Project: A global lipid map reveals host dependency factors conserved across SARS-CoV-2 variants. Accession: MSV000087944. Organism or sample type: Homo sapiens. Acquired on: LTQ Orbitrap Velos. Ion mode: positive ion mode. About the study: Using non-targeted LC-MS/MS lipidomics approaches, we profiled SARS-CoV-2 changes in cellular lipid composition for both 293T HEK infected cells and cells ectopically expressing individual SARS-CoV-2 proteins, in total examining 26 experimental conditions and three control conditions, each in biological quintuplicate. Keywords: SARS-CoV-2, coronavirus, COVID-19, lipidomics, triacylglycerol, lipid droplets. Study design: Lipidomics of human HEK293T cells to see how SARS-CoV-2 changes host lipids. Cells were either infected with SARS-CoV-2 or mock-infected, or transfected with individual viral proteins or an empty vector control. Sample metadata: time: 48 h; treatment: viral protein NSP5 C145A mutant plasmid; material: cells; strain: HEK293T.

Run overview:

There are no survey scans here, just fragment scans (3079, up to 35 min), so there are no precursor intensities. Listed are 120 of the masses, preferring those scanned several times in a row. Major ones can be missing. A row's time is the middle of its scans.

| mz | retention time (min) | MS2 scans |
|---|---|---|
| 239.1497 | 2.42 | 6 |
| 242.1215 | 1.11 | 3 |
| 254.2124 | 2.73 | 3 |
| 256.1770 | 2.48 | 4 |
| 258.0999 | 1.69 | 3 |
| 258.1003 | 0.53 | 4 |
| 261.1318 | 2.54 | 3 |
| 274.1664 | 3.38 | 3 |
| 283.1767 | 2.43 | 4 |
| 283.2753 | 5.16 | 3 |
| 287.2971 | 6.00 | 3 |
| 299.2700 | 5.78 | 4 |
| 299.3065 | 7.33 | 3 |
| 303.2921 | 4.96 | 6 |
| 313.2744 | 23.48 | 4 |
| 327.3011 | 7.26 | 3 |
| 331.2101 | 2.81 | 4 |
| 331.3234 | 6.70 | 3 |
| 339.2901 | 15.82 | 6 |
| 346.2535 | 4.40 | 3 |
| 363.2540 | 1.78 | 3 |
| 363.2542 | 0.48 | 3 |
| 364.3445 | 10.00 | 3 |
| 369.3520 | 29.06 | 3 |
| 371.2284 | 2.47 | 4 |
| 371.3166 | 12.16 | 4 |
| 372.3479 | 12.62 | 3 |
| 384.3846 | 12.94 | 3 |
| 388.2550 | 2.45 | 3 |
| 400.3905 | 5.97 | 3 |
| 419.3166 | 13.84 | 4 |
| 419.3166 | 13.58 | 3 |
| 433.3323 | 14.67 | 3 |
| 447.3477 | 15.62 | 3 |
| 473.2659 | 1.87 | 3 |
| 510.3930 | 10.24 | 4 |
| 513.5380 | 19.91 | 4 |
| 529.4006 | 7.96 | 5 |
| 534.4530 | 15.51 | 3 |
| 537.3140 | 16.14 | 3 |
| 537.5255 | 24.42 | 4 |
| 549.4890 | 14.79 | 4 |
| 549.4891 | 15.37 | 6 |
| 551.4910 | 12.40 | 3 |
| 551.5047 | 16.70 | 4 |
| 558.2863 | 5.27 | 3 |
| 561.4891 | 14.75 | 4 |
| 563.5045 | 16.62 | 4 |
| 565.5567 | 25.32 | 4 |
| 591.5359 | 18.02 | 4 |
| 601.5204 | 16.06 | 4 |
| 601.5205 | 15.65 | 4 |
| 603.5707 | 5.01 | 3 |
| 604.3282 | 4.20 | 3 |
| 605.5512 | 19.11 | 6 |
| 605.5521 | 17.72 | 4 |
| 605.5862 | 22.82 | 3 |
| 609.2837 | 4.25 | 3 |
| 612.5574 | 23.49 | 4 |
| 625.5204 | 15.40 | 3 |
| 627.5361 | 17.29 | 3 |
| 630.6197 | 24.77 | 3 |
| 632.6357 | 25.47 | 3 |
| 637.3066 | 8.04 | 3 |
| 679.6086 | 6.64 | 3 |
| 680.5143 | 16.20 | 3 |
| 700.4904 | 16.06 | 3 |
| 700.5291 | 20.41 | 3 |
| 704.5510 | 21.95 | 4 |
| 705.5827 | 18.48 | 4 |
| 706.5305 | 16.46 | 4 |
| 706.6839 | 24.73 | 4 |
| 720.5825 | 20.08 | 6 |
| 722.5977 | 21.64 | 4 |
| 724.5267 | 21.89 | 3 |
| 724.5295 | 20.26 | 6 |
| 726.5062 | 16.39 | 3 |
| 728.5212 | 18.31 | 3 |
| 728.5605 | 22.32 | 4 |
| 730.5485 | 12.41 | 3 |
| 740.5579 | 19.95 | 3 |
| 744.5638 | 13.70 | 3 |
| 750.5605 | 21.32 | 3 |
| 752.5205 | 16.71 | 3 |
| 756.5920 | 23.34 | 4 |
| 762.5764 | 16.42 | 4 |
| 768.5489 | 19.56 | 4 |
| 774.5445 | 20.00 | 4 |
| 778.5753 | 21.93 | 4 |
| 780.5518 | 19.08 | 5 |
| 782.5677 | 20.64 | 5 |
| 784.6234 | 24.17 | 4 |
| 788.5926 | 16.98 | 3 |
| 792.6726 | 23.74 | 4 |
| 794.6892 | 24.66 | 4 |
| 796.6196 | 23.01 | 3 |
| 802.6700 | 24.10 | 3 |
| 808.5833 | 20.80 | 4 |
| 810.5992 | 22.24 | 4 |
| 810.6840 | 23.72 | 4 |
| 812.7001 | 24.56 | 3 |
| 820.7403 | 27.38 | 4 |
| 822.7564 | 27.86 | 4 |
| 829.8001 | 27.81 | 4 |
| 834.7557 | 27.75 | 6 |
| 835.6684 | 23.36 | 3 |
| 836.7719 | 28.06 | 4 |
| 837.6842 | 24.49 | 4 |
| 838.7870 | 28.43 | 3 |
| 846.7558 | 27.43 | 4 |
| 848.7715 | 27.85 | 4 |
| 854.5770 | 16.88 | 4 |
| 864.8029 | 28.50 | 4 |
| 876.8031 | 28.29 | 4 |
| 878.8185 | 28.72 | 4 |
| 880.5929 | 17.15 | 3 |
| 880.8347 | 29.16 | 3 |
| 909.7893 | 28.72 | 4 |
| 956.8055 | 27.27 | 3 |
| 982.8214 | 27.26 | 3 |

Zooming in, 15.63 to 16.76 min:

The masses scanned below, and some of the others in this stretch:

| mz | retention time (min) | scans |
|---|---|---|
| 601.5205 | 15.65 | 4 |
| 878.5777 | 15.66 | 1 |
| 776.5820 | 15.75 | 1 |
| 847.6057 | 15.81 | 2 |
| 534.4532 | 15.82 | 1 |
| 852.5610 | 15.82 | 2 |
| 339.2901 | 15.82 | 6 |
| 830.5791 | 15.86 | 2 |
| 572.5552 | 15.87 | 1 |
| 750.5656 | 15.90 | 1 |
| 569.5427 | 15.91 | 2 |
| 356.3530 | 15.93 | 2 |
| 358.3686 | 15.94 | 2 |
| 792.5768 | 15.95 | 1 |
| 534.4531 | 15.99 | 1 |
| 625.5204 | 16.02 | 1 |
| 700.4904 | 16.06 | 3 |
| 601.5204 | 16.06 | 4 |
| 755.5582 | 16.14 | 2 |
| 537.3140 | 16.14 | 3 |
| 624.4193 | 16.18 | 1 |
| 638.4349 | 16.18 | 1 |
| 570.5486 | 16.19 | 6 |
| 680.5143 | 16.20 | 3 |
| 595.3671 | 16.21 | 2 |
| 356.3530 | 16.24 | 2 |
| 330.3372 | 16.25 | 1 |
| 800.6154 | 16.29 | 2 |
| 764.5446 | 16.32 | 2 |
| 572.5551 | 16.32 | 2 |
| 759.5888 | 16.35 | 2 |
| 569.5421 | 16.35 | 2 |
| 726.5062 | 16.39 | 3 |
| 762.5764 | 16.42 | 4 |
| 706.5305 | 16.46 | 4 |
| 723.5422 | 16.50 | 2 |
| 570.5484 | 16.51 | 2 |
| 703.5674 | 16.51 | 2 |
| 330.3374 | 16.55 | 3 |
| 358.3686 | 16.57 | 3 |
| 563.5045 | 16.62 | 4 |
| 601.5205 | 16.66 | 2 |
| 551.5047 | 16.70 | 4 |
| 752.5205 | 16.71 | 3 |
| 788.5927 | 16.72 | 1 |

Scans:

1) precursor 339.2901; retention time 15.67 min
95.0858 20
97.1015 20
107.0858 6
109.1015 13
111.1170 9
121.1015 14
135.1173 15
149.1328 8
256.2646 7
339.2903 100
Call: Composition C21H39O3+; not identified further. (p = 1.00).
Peak assignments:
- 339.2903 = C21H39O3+ precursor
- 149.1328 = C11H17+
- 135.1173 = C10H15+
- 121.1015 = C9H13+
- 111.1170 = C8H15+
- 109.1015 = C8H13+
- 107.0858 = C8H11+
- 97.1015 = C7H13+
- 95.0858 = C7H11+

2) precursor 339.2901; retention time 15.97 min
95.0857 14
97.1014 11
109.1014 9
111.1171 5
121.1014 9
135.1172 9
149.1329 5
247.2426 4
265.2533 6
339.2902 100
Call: Composition C21H39O3+; not identified further. Possibly formed in the source. (p = 1.00).
Peak assignments:
- 339.2902 = C21H39O3+ precursor
- 265.2533 = C18H33O+ (C3H6O2 lost)
- 247.2426 = C18H31+ (C3H8O3 lost)
- 149.1329 = C11H17+
- 135.1172 = C10H15+
- 121.1014 = C9H13+
- 111.1171 = C8H15+
- 109.1014 = C8H13+
- 97.1014 = C7H13+
- 95.0857 = C7H11+

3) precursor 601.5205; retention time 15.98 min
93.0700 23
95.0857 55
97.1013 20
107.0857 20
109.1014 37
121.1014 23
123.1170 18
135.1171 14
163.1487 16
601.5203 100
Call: C39H69O4+; most likely C39H70O5 as [M+H-H2O]+. No structure assigned. (p = 0.96). Likely class: Glycerolipids.
Peak assignments:
- 601.5203 = C39H69O4+ precursor
- 163.1487 = C12H19+
- 135.1171 = C10H15+
- 123.1170 = C9H15+
- 121.1014 = C9H13+
- 109.1014 = C8H13+
- 107.0857 = C8H11+
- 97.1013 = C7H13+
- 95.0857 = C7H11+
- 93.0700 = C7H9+

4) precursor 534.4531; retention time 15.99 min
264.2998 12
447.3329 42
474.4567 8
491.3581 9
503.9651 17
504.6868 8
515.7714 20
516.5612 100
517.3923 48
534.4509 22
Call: Ion formula probably C33H60NO4+. A better scan would help confirm this. Much of the strong signal is not assigned to this ion.

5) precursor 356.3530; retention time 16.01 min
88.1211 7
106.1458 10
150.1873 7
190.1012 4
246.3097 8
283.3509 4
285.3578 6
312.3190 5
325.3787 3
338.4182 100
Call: Ion formula probably C22H46NO2+. Much of the strong signal is not assigned to this ion.

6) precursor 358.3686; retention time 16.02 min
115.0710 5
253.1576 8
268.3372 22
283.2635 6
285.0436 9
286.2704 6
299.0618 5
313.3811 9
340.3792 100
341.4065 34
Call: Ion formula probably C22H48NO2+.

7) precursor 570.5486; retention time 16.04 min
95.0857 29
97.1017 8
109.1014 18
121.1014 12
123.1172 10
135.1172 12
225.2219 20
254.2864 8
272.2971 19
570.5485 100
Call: By mass alone: 135.1172 C10H15+, 123.1172 C9H15+, 121.1014 C9H13+, 109.1014 C8H13+, 97.1017 C7H13+, 95.0857 C7H11+.

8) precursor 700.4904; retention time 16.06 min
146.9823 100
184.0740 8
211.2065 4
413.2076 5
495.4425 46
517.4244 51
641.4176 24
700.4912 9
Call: Tentative: PC 28:0 (C36H72NO8P, [M+Na]+).
Peak assignments:
- 700.4912 = C36H72NNaO8P+ precursor
- 495.4425 = C31H59O4+
- 413.2076 = C19H35NaO6P+
- 211.2065 = C14H27O+
- 146.9823 = C2H5NaO4P+

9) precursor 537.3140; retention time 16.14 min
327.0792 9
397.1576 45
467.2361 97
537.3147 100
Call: Ion formula probably C33H46O4P+. (p = 0.81). Likely class: Organic phosphoric acids and derivatives.
Ranked candidates for C33H45O4P [M+H]+:
- tris[4-(2-methylbutan-2-yl)phenyl] phosphate, CCC(C)(C)c1ccc(OP(=O)(Oc2ccc(C(C)(C)CC)cc2)Oc2ccc(C(C)(C)CC)cc2)cc1 (36%)
- tris[2-(2-methylbutan-2-yl)phenyl] phosphate, CCC(C)(C)c1ccccc1OP(=O)(Oc1ccccc1C(C)(C)CC)Oc1ccccc1C(C)(C)CC (10%)
- tris(2-pentylphenyl) phosphate, CCCCCc1ccccc1OP(=O)(Oc1ccccc1CCCCC)Oc1ccccc1CCCCC (4%)
- tris(4-pentylphenyl) phosphate, CCCCCc1ccc(OP(=O)(Oc2ccc(CCCCC)cc2)Oc2ccc(CCCCC)cc2)cc1 (4%)
- something else (46%)
Peak assignments:
- 537.3147 = C33H46O4P+ precursor
- 467.2361 = C28H36O4P+ (C5H10 lost)
- 397.1576 = C23H26O4P+
- 327.0792 = C18H16O4P+

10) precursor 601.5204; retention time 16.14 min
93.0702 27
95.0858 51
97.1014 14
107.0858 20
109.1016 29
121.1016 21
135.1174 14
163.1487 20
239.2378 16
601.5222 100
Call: C39H69O4+; most likely C39H70O5 as [M+H-H2O]+. No structure assigned. (p = 0.95). Likely class: Glycerolipids.
Peak assignments:
- 601.5222 = C39H69O4+ precursor
- 239.2378 = C16H31O+
- 163.1487 = C12H19+
- 135.1174 = C10H15+
- 121.1016 = C9H13+
- 109.1016 = C8H13+
- 107.0858 = C8H11+
- 97.1014 = C7H13+
- 95.0858 = C7H11+
- 93.0702 = C7H9+

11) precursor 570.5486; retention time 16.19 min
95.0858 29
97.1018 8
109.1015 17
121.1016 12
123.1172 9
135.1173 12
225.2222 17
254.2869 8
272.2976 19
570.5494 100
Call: By mass alone: 135.1173 C10H15+, 123.1172 C9H15+, 121.1016 C9H13+, 109.1015 C8H13+, 97.1018 C7H13+, 95.0858 C7H11+.

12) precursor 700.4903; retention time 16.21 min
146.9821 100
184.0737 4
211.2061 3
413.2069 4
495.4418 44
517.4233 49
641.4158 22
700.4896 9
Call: Level 3: C36H72NO8P | [M+Na]+ | PC 28:0 or isomer. Class: phosphatidylcholine.
Peak assignments:
- 700.4896 = C36H72NNaO8P+ precursor
- 517.4233 = C31H58NaO4+
- 495.4418 = C31H59O4+
- 413.2069 = C19H35NaO6P+
- 211.2061 = C14H27O+
- 146.9821 = C2H5NaO4P+

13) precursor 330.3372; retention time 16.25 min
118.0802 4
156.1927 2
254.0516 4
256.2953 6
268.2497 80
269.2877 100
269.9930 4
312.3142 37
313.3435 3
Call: Ion formula probably C20H44NO2+. A better scan would help confirm this. Much of the strong signal is not assigned to this ion.

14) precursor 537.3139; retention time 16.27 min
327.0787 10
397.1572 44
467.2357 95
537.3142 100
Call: Ion formula probably C33H46O4P+. (p = 0.81). Likely class: Organic phosphoric acids and derivatives.
Ranked candidates for C33H45O4P [M+H]+:
- tris[4-(2-methylbutan-2-yl)phenyl] phosphate, CCC(C)(C)c1ccc(OP(=O)(Oc2ccc(C(C)(C)CC)cc2)Oc2ccc(C(C)(C)CC)cc2)cc1 (36%)
- tris[2-(2-methylbutan-2-yl)phenyl] phosphate, CCC(C)(C)c1ccccc1OP(=O)(Oc1ccccc1C(C)(C)CC)Oc1ccccc1C(C)(C)CC (10%)
- tris(2-pentylphenyl) phosphate, CCCCCc1ccccc1OP(=O)(Oc1ccccc1CCCCC)Oc1ccccc1CCCCC (4%)
- tris(4-pentylphenyl) phosphate, CCCCCc1ccc(OP(=O)(Oc2ccc(CCCCC)cc2)Oc2ccc(CCCCC)cc2)cc1 (4%)
- something else (46%)
Peak assignments:
- 537.3142 = C33H46O4P+ precursor
- 467.2357 = C28H36O4P+ (C5H10 lost)
- 397.1572 = C23H26O4P+
- 327.0787 = C18H16O4P+

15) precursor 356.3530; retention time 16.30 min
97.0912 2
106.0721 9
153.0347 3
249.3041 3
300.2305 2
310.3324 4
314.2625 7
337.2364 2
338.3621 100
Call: Composition C22H46NO2+; not identified further. Much of the strong signal is not assigned to this ion.

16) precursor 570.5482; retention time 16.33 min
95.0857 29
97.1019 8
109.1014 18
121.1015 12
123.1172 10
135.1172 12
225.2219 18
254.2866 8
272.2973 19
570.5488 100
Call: By mass alone: 135.1172 C10H15+, 123.1172 C9H15+, 121.1015 C9H13+, 109.1014 C8H13+, 97.1019 C7H13+, 95.0857 C7H11+.

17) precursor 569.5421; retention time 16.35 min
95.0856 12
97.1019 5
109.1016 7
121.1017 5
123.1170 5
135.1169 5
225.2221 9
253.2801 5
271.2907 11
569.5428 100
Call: By mass alone: 135.1169 C10H15+, 123.1170 C9H15+, 121.1017 C9H13+, 109.1016 C8H13+, 97.1019 C7H13+, 95.0856 C7H11+.

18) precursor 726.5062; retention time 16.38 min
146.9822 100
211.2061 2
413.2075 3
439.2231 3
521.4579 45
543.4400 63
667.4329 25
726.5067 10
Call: C38H74NNaO8P+; most likely C38H74NO8P as [M+Na]+. No structure assigned. (p = 0.87). Likely class: Glycerophospholipids.
Peak assignments:
- 726.5067 = C38H74NNaO8P+ precursor
- 667.4329 = C35H65NaO8P+ (C3H9N lost)
- 521.4579 = C33H61O4+
- 146.9822 = C2H5NaO4P+

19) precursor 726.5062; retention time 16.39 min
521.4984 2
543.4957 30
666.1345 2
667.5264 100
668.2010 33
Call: Ion formula probably C38H74NNaO8P+. A better scan would help confirm this. Much of the strong signal is not assigned to this ion.

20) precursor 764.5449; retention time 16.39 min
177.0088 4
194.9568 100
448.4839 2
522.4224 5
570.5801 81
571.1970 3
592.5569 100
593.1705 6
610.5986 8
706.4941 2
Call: Ion formula probably C40H79NO10P+. A better scan would help confirm this.

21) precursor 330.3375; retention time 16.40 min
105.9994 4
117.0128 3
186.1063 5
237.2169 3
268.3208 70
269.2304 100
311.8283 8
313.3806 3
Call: Ion formula probably C20H44NO2+. Much of the strong signal is not assigned to this ion.

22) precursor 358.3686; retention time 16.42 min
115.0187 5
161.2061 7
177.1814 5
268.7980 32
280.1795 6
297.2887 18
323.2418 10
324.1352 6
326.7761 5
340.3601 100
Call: Composition C22H48NO2+; not identified further.

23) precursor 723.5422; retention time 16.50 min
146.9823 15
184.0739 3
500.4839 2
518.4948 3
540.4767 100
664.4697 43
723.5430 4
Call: Lipid SM 34:2;O2 (C39H77N2O6P, [M+Na]+); chains and positions are not fixed. (p = 0.98).
Peak assignments:
- 723.5430 = C39H77N2NaO6P+ precursor
- 664.4697 = C36H68NNaO6P+ (C3H9N lost)
- 540.4767 = C34H63NNaO2+
- 146.9823 = C2H5NaO4P+

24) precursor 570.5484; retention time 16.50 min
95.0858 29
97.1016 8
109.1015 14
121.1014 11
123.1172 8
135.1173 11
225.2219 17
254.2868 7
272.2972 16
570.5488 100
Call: Ion formula probably C35H72NO4+. A better scan would help confirm this. (p = 0.69).
Peak assignments:
- 570.5488 = C35H72NO4+ precursor
- 225.2219 = C15H29O+
- 135.1173 = C10H15+
- 123.1172 = C9H15+
- 121.1014 = C9H13+
- 109.1015 = C8H13+
- 97.1016 = C7H13+
- 95.0858 = C7H11+

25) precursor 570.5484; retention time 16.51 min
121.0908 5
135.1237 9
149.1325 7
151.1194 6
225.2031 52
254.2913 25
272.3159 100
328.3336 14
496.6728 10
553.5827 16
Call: Ion formula probably C35H72NO4+. A better scan would help confirm this. Much of the strong signal is not assigned to this ion.

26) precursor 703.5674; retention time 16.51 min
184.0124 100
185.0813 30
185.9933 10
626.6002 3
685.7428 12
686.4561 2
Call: Ion formula probably C47H75O4+. A better scan would help confirm this. Much of the strong signal is not assigned to this ion.

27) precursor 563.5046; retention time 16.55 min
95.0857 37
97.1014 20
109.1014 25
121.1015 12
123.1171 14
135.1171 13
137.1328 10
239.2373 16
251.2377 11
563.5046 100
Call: Composition C36H67O4+; not identified further. (p = 0.99). Likely class: Glycerolipids.
Peak assignments:
- 563.5046 = C36H67O4+ precursor
- 251.2377 = C17H31O+
- 239.2373 = C16H31O+
- 137.1328 = C10H17+
- 135.1171 = C10H15+
- 123.1171 = C9H15+
- 121.1015 = C9H13+
- 109.1014 = C8H13+
- 97.1014 = C7H13+
- 95.0857 = C7H11+

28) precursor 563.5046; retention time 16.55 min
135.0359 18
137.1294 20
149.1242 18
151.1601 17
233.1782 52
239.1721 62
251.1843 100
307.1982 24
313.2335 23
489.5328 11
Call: Composition C36H67O4+; not identified further. A better scan would help confirm this. Much of the strong signal is not assigned to this ion.

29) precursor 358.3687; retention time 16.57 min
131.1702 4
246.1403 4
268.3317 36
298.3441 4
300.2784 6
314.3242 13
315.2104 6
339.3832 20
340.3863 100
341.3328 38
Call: Ion formula probably C22H48NO2+.

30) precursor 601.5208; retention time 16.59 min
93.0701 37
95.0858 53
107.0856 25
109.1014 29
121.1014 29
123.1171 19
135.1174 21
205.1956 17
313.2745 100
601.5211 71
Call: Ion formula probably C39H69O4+.
Peak assignments:
- 601.5211 = C39H69O4+ precursor
- 313.2745 = C19H37O3+
- 205.1956 = C15H25+
- 135.1174 = C10H15+
- 123.1171 = C9H15+
- 121.1014 = C9H13+
- 109.1014 = C8H13+
- 107.0856 = C8H11+
- 95.0858 = C7H11+
- 93.0701 = C7H9+

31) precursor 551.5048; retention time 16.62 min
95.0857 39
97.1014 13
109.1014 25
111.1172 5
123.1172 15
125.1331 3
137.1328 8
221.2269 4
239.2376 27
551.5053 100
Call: Composition C35H67O4+; not identified further. (p = 1.00). Likely class: Glycerolipids.
Peak assignments:
- 551.5053 = C35H67O4+ precursor
- 239.2376 = C16H31O+
- 221.2269 = C16H29+
- 137.1328 = C10H17+
- 125.1331 = C9H17+
- 123.1172 = C9H15+
- 111.1172 = C8H15+
- 109.1014 = C8H13+
- 97.1014 = C7H13+
- 95.0857 = C7H11+

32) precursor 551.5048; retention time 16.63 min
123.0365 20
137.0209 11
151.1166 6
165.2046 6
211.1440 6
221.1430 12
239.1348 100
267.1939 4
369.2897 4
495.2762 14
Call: Composition C35H67O4+; not identified further. A better scan would help confirm this. Much of the strong signal is not assigned to this ion.

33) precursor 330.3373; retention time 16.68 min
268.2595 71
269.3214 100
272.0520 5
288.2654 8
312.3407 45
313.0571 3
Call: Composition C20H44NO2+; not identified further. A better scan would help confirm this. Much of the strong signal is not assigned to this ion.

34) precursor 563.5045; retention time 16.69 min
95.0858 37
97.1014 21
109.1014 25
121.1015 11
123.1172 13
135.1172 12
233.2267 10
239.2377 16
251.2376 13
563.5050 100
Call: Composition C36H67O4+; not identified further. (p = 0.99).
Peak assignments:
- 563.5050 = C36H67O4+ precursor
- 251.2376 = C17H31O+
- 239.2377 = C16H31O+
- 233.2267 = C17H29+
- 135.1172 = C10H15+
- 123.1172 = C9H15+
- 121.1015 = C9H13+
- 109.1014 = C8H13+
- 97.1014 = C7H13+
- 95.0858 = C7H11+

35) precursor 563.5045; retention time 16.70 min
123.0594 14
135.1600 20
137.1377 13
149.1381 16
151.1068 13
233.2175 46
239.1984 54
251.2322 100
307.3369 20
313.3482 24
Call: Ion formula probably C36H67O4+. Much of the strong signal is not assigned to this ion.

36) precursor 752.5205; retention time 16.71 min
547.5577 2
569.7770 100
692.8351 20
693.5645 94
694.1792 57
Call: Composition C40H76NNaO8P+; not identified further. A better scan would help confirm this. Much of the strong signal is not assigned to this ion.

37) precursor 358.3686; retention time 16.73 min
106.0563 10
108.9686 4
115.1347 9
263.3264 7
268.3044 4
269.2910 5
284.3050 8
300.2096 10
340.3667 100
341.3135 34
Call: Ion formula probably C22H48NO2+. Much of the strong signal is not assigned to this ion.

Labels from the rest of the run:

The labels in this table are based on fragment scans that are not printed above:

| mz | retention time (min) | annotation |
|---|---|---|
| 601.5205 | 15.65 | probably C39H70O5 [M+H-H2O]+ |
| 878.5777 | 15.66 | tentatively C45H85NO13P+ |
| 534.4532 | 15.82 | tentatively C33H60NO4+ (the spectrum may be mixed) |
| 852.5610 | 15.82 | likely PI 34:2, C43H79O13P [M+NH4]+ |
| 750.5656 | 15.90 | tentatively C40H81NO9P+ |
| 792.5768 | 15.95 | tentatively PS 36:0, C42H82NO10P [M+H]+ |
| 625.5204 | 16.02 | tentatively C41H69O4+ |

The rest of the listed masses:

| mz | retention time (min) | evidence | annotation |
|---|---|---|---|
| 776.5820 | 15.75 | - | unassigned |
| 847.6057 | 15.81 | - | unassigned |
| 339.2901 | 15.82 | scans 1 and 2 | C21H39O3+ |
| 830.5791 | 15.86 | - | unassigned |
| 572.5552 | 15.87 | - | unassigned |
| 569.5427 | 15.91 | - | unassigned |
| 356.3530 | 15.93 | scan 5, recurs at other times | tentatively C22H46NO2+ (the spectrum may be mixed) (perhaps background, or a peak's tail) |
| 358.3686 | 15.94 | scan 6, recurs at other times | tentatively C22H48NO2+ (perhaps background, or a peak's tail) |
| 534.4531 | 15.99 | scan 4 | tentatively C33H60NO4+ (the spectrum may be mixed) |
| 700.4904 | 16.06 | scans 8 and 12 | tentatively PC 28:0 or an isomer, C36H72NO8P [M+Na]+ |
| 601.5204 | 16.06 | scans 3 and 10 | probably C39H70O5 [M+H-H2O]+ |
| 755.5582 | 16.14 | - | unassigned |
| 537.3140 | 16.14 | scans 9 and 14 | tentatively C33H46O4P+ |
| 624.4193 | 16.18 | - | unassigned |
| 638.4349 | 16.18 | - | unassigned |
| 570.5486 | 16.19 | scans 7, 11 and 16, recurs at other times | unassigned (perhaps background, or a peak's tail) |
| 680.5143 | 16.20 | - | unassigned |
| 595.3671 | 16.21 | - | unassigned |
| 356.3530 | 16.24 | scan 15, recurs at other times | probably C22H46NO2+ (the spectrum may be mixed) (perhaps background, or a peak's tail) |
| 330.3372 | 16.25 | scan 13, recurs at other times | tentatively C20H44NO2+ (the spectrum may be mixed) (perhaps background, or a peak's tail) |
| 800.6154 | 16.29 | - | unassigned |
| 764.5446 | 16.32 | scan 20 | tentatively C40H79NO10P+ |
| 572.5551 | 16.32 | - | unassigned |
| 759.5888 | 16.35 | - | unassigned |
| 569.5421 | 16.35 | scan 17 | unassigned |
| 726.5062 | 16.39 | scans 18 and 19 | probably C38H74NO8P [M+Na]+ |
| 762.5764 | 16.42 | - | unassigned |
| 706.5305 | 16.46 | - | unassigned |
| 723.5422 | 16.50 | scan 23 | SM 34:2;O2, C39H77N2O6P [M+Na]+ |
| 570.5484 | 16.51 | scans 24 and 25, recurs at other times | tentatively C35H72NO4+ (perhaps background, or a peak's tail) |
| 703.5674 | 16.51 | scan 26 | tentatively C47H75O4+ (the spectrum may be mixed) |
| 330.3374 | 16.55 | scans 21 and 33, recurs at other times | tentatively C20H44NO2+ (the spectrum may be mixed) (perhaps background, or a peak's tail) |
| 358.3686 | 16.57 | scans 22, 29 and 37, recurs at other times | probably C22H48NO2+ (perhaps background, or a peak's tail) |
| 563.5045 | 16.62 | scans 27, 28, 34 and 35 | C36H67O4+ |
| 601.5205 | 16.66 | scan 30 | tentatively C39H69O4+ |
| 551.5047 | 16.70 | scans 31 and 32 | C35H67O4+ |
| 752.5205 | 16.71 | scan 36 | probably C40H76NNaO8P+ (the spectrum may be mixed) |
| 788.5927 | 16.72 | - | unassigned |